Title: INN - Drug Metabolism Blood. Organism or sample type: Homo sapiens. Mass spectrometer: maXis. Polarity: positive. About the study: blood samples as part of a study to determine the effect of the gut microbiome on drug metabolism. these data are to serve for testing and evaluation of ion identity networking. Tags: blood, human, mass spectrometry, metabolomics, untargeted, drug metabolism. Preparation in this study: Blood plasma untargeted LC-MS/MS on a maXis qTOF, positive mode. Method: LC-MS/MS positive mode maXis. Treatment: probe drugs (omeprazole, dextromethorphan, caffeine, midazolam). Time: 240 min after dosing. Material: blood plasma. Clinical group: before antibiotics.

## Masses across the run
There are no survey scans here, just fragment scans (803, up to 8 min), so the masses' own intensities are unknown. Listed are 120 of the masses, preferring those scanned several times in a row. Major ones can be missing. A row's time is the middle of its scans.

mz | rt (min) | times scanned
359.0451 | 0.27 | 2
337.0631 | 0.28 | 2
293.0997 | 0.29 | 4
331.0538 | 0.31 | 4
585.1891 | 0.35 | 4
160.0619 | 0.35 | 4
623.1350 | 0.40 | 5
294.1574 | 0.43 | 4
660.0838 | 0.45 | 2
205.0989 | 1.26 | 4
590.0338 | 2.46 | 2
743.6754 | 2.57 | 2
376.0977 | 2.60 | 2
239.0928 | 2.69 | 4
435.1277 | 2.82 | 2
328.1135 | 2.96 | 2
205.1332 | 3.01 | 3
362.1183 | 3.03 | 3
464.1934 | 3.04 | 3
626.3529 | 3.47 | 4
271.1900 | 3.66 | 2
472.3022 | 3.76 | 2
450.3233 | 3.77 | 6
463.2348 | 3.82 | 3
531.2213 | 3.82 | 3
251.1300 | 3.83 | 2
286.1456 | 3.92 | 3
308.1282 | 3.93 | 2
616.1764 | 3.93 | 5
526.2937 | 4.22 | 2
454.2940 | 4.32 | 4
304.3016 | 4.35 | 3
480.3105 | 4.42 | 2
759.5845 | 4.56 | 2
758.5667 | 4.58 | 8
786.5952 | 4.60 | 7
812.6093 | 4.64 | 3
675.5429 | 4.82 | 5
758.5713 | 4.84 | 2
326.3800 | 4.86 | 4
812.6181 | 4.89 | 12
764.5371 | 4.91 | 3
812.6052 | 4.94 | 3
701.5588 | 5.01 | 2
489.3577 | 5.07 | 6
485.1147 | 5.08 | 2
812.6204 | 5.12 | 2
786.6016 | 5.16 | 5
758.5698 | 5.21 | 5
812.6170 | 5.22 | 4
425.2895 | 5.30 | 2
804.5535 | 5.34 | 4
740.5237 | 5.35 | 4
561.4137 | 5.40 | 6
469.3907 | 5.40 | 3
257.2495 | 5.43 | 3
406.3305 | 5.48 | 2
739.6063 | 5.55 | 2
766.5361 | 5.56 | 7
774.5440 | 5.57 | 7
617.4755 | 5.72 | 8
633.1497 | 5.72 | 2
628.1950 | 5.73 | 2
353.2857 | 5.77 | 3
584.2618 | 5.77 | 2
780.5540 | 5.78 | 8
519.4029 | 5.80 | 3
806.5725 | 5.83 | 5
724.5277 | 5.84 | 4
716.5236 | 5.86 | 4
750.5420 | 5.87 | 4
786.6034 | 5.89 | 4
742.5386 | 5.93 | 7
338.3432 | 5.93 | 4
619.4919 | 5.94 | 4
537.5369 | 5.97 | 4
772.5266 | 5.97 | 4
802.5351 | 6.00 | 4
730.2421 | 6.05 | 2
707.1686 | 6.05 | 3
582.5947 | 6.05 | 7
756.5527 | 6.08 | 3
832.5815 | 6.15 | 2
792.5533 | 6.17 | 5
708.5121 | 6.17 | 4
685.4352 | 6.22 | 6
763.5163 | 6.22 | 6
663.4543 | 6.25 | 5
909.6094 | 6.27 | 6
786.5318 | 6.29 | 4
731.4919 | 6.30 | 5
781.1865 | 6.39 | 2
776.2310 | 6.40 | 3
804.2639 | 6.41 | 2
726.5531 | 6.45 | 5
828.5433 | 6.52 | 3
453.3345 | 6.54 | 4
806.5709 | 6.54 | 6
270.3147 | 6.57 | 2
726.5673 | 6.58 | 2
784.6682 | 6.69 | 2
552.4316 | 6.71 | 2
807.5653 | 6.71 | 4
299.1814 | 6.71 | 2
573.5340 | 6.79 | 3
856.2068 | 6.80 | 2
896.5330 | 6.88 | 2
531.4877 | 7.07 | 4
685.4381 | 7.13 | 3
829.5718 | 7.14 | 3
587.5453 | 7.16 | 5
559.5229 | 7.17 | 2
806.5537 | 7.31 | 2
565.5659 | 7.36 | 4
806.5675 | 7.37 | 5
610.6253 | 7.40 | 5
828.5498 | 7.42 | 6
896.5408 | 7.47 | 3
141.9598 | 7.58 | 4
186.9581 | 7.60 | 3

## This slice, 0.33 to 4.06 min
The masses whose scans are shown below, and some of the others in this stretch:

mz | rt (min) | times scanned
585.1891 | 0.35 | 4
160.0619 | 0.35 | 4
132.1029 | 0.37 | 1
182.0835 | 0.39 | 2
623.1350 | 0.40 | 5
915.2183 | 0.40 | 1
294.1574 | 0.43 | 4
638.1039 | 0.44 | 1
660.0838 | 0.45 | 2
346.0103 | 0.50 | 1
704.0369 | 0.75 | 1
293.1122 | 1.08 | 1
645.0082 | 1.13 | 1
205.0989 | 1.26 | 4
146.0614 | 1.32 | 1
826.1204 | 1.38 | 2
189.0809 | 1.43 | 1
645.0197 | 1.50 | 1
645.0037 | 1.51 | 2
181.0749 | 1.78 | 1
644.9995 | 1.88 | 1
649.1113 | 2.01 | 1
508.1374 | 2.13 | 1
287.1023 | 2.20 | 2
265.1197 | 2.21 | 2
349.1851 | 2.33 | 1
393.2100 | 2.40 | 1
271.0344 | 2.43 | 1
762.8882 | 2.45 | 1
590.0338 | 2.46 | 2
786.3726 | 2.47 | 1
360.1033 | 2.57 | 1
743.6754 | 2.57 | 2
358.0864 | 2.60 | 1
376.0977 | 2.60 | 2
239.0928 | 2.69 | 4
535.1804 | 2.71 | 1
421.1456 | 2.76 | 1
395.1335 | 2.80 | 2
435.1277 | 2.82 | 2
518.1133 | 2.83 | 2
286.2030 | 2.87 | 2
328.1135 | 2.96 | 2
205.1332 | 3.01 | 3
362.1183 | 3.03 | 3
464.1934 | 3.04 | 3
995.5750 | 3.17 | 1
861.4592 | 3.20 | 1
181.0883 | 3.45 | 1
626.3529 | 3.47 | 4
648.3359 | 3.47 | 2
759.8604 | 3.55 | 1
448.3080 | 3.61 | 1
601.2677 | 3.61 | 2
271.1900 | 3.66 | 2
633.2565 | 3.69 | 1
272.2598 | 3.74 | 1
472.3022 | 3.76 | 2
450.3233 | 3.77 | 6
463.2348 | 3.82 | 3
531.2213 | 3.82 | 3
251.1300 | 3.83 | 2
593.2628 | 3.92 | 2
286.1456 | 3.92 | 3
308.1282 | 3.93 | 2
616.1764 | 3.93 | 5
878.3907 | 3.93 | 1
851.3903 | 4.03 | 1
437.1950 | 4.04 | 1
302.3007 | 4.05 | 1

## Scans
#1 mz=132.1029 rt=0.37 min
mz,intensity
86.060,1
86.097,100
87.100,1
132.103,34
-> C6H14NO2+; most likely C6H13NO2 as [M+H]+. No structure assigned. Class: Carboxylic acids and derivatives.
Ranked candidates for C6H13NO2 [M+H]+:
  Leucine, CC(C)CC(N)C(=O)O 25%
  Isoleucine, CCC(C)C(N)C(=O)O 6%
  not listed 69%
Fragment ions:
  86.097 = C5H12N+ (loss of CH2O2)
  132.103 = C6H14NO2+ (precursor)

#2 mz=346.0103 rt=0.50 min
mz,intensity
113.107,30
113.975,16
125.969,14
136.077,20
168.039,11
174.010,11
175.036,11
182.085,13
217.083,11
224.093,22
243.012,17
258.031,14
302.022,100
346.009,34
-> Neutral losses: CO2 to 302.022. By mass alone: 113.107 C6H13N2+.

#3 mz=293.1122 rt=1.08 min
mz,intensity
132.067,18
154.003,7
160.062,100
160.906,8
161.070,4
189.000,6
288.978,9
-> Candidate ion formulas, none certain: C14H17N2O5+, score 0.18.

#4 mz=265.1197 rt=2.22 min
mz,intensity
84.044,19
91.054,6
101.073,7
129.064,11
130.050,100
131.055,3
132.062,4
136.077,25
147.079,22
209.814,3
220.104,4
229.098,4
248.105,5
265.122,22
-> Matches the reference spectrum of Phenylacetylglutamine. Formula C13H16N2O4, ion [M+H]+, structure NC(=O)CCC(NC(=O)Cc1ccccc1)C(=O)O.
Fragment ions:
  84.044 = C4H6NO+
  91.054 = C7H7+ benzyl/tropylium
  101.073 = C4H9N2O+
  129.064 = C5H9N2O2+
  130.050 = C5H8NO3+ from *C(CCC(N)=O)C(=O)O
  136.077 = C8H10NO+ from *NC(=O)Cc1ccccc1
  147.079 = C10H11O+

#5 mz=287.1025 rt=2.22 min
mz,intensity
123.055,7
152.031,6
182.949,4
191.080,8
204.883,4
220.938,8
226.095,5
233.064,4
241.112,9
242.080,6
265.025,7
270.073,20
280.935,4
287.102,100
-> Elutes with scan 4, and together they fit one molecule, C13H16N2O4, as [M+H]+ there and [M+Na]+ here. Tentatively Phenylacetylglutamine, NC(=O)CCC(NC(=O)Cc1ccccc1)C(=O)O or a related isomer (C13H16N2O4, [M+Na]+).
Ranked candidates for C13H16N2O4 [M+Na]+:
  Phenylacetylglutamine, NC(=O)CCC(NC(=O)Cc1ccccc1)C(=O)O 39%
  not listed 61%
Fragment ions:
  123.055 = C6H7N2O+
  152.031 = C5H7NNaO3+
  242.080 = C12H13NNaO3+ (loss of CH3NO)
  270.073 = C13H13NNaO4+ (loss of NH3)
  287.102 = C13H16N2NaO4+ (precursor)

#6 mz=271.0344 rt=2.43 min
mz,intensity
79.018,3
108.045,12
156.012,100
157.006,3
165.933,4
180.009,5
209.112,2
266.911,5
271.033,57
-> [M+H]+ of C9H10N4O2S2; best candidate, uncertain: sulfamethizole, Cc1nnc(NS(=O)(=O)c2ccc(N)cc2)s1. This scan alone may not settle the call.
Ranked candidates for C9H10N4O2S2 [M+H]+:
  sulfamethizole, Cc1nnc(NS(=O)(=O)c2ccc(N)cc2)s1 58%
  not listed 42%
Fragment ions:
  108.045 = C6H6NO+
  156.012 = C6H6NO2S+
  271.033 = C9H11N4O2S2+ (precursor)

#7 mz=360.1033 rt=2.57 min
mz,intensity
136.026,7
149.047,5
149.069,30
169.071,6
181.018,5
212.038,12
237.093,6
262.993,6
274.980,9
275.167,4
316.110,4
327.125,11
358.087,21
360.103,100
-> [M+H]+ of C17H17N3O4S; best candidate, uncertain: Omeprazole sulfide 5-carboxylic acid, COc1ccc2nc(SCc3ncc(C(=O)O)c(OC)c3C)[nH]c2c1. This scan alone may not settle the call.
Ranked candidates for C17H17N3O4S [M+H]+:
  Omeprazole sulfide 5-carboxylic acid, COc1ccc2nc(SCc3ncc(C(=O)O)c(OC)c3C)[nH]c2c1 60%
  COC(=O)c1cnc(CSc2nc3ccc(OC)cc3[nH]2)cc1OC (in silico) 5%
  not listed 35%
Fragment ions:
  149.069 = C8H9N2O+
  212.038 = C9H10NO3S+
  316.110 = C16H18N3O2S+ (loss of CO2)
  360.103 = C17H18N3O4S+ (precursor)

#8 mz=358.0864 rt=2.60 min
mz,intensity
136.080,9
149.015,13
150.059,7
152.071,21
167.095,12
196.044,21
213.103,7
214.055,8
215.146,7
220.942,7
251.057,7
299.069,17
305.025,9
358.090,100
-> Not annotated.

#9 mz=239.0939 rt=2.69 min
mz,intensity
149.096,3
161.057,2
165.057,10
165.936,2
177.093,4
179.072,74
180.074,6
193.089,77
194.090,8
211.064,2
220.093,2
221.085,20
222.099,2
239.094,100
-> The ion is C12H15O5+. This scan alone may not settle the call.

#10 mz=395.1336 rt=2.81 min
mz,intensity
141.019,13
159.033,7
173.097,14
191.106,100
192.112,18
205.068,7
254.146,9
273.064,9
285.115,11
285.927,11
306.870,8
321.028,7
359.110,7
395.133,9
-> The ion is C19H23O9+. This scan alone may not settle the call.
Ranked candidates for C19H24O10 [M+H-H2O]+:
  CC(Cc1ccc(C(C)C(=O)OC2OC(C(=O)O)C(O)C(O)C2O)cc1)C(=O)O 15%
  not listed 85%
Fragment ions:
  141.019 = C6H5O4+
  173.097 = C12H13O+
  191.106 = C12H15O2+
  205.068 = C8H13O6+
  359.110 = C19H19O7+ (loss of 2 H2O)
  395.133 = C19H23O9+ (precursor)

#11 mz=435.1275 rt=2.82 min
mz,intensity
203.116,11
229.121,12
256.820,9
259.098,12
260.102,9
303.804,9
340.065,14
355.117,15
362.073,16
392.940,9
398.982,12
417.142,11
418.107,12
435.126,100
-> Ion formula probably C19H24NaO10+. This scan alone may not settle the call.

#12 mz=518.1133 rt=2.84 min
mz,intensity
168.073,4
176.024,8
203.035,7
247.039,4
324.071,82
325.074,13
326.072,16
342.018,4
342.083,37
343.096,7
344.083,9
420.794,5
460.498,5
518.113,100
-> Tentatively 1-hydroxymidazolam beta-glucuronide, O=C(O)C1OC(OCc2ncc3n2-c2ccc(Cl)cc2C(c2ccccc2F)=NC3)C(O)C(O)C1O or a related isomer (C24H21ClFN3O7, [M+H]+). Class: Benzodiazepines.

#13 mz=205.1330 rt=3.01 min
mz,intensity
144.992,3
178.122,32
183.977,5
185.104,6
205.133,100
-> The ion is C10H18N2NaO+. This scan alone may not settle the call.
Fragment ions:
  178.122 = C9H17NNaO+ (loss of HCN)
  205.133 = C10H18N2NaO+ (precursor)

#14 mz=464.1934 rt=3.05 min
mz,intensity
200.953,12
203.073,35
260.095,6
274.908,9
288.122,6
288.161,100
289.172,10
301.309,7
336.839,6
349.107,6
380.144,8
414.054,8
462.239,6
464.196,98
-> C23H30NO9+; most likely C23H29NO9 as [M+H]+. No structure assigned. Class: Organooxygen compounds. This scan alone may not settle the call.
Ranked candidates for C23H29NO9 [M+H]+:
  COc1cc(C=CC=CC(=O)N2CCCCC2)ccc1OC1OC(C(=O)O)C(O)C(O)C1O (in silico) 18%
  not listed 82%
Fragment ions:
  260.095 = C7H18NO9+
  288.122 = C16H18NO4+
  288.161 = C17H22NO3+
  349.107 = C21H17O5+
  464.196 = C23H30NO9+ (precursor)

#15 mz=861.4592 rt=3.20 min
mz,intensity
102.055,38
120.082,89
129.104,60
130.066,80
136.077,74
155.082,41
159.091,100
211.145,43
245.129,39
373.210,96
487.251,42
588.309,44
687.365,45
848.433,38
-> By mass alone: 129.104 C6H13N2O+, 102.055 C4H8NO2+.

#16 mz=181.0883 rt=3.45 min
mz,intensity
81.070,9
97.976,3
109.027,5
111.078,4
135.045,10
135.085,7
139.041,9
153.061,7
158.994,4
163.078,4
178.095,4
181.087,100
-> Ion formula probably C10H13O3+. This scan alone may not settle the call.

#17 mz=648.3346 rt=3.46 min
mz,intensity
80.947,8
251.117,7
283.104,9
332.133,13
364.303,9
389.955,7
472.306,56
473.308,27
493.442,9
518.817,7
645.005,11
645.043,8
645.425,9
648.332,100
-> Ion formula probably C32H51NNaO11+. This scan alone may not settle the call.
Ranked candidates for C32H51NO11 [M+Na]+:
  CC(CCC(=O)NCC(=O)O)C1CCC2C3CCC4CC(OC5OC(C(=O)O)C(O)C(O)C5O)CCC4(C)C3CC(O)C12C (in silico) 6%
  Glycochenodeoxycholic acid 3-glucuronide, CC(CCC(=O)NCC(=O)O)C1CCC2C3C(O)CC4CC(OC5OC(C(=O)O)C(O)C(O)C5O)CCC4(C)C3CCC12C 4%
  not listed 90%
Fragment ions:
  283.104 = C10H19O9+
  648.332 = C32H51NNaO11+ (precursor)

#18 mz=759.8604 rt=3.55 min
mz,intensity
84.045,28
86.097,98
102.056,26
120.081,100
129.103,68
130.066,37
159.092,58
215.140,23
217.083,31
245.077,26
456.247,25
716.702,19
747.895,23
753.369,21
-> By mass alone: 102.056 C4H8NO2+, 86.097 C5H12N+.

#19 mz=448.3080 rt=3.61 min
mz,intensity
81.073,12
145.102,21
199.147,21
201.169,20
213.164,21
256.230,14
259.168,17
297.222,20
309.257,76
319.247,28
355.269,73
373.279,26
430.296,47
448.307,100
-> Ion formula probably C26H42NO5+.
Fragment ions:
  145.102 = C11H13+
  199.147 = C15H19+
  213.164 = C16H21+
  256.230 = C15H30NO2+
  259.168 = C17H23O2+
  297.222 = C21H29O+
  309.257 = C23H33+
  319.247 = C17H35O5+
  430.296 = C26H40NO4+ (loss of H2O)
  448.307 = C26H42NO5+ (precursor)

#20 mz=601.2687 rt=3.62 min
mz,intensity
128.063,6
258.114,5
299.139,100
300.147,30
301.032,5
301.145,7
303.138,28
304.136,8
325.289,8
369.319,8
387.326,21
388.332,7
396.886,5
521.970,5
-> Ion formula probably C33H37N4O7+. This scan alone may not settle the call.
Fragment ions:
  258.114 = C15H16NO3+
  299.139 = C17H19N2O3+
  303.138 = C21H19O2+

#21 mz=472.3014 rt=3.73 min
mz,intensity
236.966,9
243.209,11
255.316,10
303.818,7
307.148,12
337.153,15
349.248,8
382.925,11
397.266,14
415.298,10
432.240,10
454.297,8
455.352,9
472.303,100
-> The ion is C26H43NNaO5+. Another ion of the same compound would help confirm this.

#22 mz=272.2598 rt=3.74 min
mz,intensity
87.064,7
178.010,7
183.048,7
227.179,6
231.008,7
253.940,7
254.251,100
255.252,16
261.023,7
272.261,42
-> Ion formula probably C16H34NO2+.
Ranked candidates for C16H33NO2 [M+H]+:
  3-dehydrohexadecasphinganine, CCCCCCCCCCCCCC(=O)C(N)CO 20%
  not listed 80%
Fragment ions:
  254.251 = C16H32NO+ (loss of H2O)
  272.261 = C16H34NO2+ (precursor)

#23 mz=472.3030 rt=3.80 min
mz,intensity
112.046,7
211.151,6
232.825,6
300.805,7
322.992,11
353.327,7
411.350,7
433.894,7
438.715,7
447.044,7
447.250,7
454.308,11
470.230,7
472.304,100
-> The ion is C26H43NNaO5+. Another ion of the same compound would help confirm this.

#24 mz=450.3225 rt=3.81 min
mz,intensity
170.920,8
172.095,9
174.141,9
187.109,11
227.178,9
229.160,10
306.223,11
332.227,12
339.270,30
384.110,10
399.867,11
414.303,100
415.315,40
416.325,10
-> Tentatively glycodeoxycholic acid, CC(CCC(=O)NCC(=O)O)C1CCC2C3CCC4CC(O)CCC4(C)C3CC(O)C12C or a related isomer (C26H43NO5, [M+H]+). Class: Steroids and steroid derivatives.
Ranked candidates for C26H43NO5 [M+H]+:
  glycodeoxycholic acid, CC(CCC(=O)NCC(=O)O)C1CCC2C3CCC4CC(O)CCC4(C)C3CC(O)C12C 26%
  not listed 74%
Fragment ions:
  172.095 = C8H14NO3+
  227.178 = C17H23+
  229.160 = C16H21O+
  339.270 = C24H35O+
  414.303 = C26H40NO3+ (loss of 2 H2O)

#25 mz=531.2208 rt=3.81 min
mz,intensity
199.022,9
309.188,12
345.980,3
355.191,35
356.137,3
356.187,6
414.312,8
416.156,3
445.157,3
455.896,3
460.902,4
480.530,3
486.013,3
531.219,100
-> Ion formula probably C26H36NaO10+.

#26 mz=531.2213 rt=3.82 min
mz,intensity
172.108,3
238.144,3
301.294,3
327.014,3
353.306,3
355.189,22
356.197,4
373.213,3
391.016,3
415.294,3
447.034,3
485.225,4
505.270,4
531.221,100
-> Ion formula probably C26H36NaO10+.
Fragment ions:
  355.189 = C20H28NaO4+
  373.213 = C24H30NaO2+
  531.221 = C26H36NaO10+ (precursor)

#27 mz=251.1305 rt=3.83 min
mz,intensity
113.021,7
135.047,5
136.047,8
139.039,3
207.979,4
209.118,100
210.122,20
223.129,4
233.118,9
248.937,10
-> The ion is C14H19O4+. This scan alone may not settle the call.
Ranked candidates for C14H20O5 [M+H-H2O]+:
  CCCCCc1oc(CCC(=O)O)c(C(=O)O)c1C 20%
  not listed 80%
Fragment ions:
  209.118 = C12H17O3+ (loss of C2H2O)
  233.118 = C14H17O3+ (loss of H2O)

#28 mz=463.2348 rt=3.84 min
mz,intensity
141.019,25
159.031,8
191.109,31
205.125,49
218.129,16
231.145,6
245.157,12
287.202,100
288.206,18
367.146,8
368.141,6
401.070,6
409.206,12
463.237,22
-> Ion formula probably C25H35O8+. This scan alone may not settle the call.
Fragment ions:
  141.019 = C6H5O4+
  159.031 = C6H7O5+
  287.202 = C19H27O2+
  409.206 = C25H29O5+ (loss of 3 H2O)
  463.237 = C25H35O8+ (precursor)

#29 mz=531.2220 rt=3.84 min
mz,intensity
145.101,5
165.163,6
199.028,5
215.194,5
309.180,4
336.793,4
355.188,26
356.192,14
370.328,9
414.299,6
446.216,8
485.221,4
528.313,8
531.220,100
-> Ion formula probably C26H36NaO10+. This scan alone may not settle the call.
Fragment ions:
  309.180 = C19H26NaO2+
  355.188 = C20H28NaO4+
  531.220 = C26H36NaO10+ (precursor)

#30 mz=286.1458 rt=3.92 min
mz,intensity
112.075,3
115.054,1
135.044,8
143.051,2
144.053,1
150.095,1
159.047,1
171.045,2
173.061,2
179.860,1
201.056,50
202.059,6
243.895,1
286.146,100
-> Putatively Piperine (C17H19NO3, [M+H]+): O=C(C=CC=Cc1ccc2c(c1)OCO2)N1CCCCC1.
Fragment ions:
  112.075 = C6H10NO+ from *C(=O)N1CCCCC1
  115.054 = C9H7+
  135.044 = C8H7O2+
  171.045 = C11H7O2+
  173.061 = C11H9O2+ from *C=CC=Cc1ccc2c(c1)OCO2
  201.056 = C12H9O3+ from *C(=O)C=CC=Cc1ccc2c(c1)OCO2
  286.146 = C17H20NO3+ (precursor)

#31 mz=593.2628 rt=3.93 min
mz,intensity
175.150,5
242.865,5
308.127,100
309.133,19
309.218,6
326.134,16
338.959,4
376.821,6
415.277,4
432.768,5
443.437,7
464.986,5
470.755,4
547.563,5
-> Elutes with scan 30, and together they fit one molecule, C17H19NO3, as [M+H]+ there and [2M+Na]+ here. Without that clue: Ion formula probably C36H37N2O6+. This scan alone may not settle the call.
Fragment ions:
  175.150 = C13H19+
  308.127 = C19H18NO3+

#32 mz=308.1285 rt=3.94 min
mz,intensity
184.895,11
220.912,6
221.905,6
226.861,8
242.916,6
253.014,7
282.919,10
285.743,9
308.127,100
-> Comes out with scan 30, and the two masses fit one molecule, C17H19NO3, as [M+H]+ there and [M+Na]+ here. That would make the ion C17H19NNaO3+.

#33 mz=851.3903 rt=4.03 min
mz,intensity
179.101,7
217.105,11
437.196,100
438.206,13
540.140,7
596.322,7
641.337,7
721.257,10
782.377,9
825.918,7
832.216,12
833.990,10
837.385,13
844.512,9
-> Ion formula probably C48H60NaO12+. This scan alone may not settle the call.
Fragment ions:
  721.257 = C40H42NaO11+
  837.385 = C47H58NaO12+ (loss of CH2)

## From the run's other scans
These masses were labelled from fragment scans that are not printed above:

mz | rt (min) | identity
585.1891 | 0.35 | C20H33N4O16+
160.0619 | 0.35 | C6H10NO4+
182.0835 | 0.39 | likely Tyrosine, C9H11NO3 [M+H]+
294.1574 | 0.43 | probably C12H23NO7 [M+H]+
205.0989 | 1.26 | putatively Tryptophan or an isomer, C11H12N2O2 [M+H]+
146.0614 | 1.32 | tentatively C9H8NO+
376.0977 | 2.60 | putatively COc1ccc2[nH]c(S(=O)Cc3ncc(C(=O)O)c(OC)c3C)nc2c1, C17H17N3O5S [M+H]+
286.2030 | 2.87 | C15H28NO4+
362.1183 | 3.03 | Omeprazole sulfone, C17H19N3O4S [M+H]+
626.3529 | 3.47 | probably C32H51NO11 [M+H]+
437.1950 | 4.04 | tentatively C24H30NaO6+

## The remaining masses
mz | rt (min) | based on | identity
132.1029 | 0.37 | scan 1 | probably C6H13NO2 [M+H]+
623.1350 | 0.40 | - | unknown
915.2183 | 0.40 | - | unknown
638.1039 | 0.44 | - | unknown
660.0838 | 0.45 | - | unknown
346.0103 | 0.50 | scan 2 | unknown
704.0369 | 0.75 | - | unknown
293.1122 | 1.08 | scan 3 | unknown
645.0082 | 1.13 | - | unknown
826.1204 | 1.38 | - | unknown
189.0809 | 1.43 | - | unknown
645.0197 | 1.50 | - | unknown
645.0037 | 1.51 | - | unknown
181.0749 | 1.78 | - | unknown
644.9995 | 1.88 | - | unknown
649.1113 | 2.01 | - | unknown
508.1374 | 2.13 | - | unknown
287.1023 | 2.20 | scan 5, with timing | probably [M+Na]+ of the molecule that gives 265.1197 (putatively Phenylacetylglutamine)
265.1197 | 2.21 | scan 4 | putatively Phenylacetylglutamine, C13H16N2O4 [M+H]+
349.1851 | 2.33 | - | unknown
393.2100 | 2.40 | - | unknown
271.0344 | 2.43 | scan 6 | tentatively sulfamethizole, C9H10N4O2S2 [M+H]+, often an added standard
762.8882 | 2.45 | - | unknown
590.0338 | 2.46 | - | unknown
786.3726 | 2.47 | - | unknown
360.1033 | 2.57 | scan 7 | tentatively Omeprazole sulfide 5-carboxylic acid, C17H17N3O4S [M+H]+
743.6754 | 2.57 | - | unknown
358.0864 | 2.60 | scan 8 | unknown
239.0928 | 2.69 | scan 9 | probably C12H15O5+
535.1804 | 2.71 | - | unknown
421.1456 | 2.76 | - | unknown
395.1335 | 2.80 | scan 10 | probably C19H23O9+
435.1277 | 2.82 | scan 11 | tentatively C19H24NaO10+
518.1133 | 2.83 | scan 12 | tentatively 1-hydroxymidazolam beta-glucuronide or an isomer, C24H21ClFN3O7 [M+H]+
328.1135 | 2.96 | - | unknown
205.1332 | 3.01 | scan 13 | probably C10H18N2NaO+
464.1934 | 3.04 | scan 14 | probably C23H29NO9 [M+H]+
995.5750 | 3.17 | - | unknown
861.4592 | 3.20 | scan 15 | unknown
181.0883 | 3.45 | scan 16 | tentatively C10H13O3+
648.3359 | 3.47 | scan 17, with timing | probably [M+Na]+ of the molecule that gives 626.3529 (C32H51NO11)
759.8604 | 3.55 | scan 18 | unknown
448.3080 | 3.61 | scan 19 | tentatively C26H42NO5+
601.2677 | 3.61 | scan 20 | tentatively C33H37N4O7+
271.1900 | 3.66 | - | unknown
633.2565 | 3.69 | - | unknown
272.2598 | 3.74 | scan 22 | tentatively C16H34NO2+
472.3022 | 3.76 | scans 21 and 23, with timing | probably [M+Na]+ of the molecule that gives 450.3233 (tentatively glycodeoxycholic acid or an isomer)
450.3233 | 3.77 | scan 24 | tentatively glycodeoxycholic acid or an isomer, C26H43NO5 [M+H]+
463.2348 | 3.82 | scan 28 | tentatively C25H35O8+
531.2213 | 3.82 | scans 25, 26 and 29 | tentatively C26H36NaO10+
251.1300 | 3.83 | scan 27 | probably C14H19O4+
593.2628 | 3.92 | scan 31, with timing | tentatively C36H37N2O6+, though it may just be [2M+Na]+ of the molecule that gives 286.1456 (putatively Piperine)
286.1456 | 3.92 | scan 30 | putatively Piperine, C17H19NO3 [M+H]+
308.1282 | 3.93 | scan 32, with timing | probably [M+Na]+ of the molecule that gives 286.1456 (putatively Piperine)
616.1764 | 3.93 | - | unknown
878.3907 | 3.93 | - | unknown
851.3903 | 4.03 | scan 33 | tentatively C48H60NaO12+
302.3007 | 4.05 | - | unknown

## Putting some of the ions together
- At 2.21 min, 2 masses probably come from one molecule, putatively Phenylacetylglutamine (C13H16N2O4): 265.1197 [M+H]+ and 287.1023 [M+Na]+.
- At 3.47 min, 2 masses probably come from one molecule, C32H51NO11: 626.3529 [M+H]+ and 648.3359 [M+Na]+.
- At 3.77 min, 2 masses probably come from one molecule, tentatively glycodeoxycholic acid or an isomer (C26H43NO5): 450.3233 [M+H]+ and 472.3022 [M+Na]+.
- At 3.92 min, 2 masses probably come from one molecule, putatively Piperine (C17H19NO3): 286.1456 [M+H]+ and 308.1282 [M+Na]+.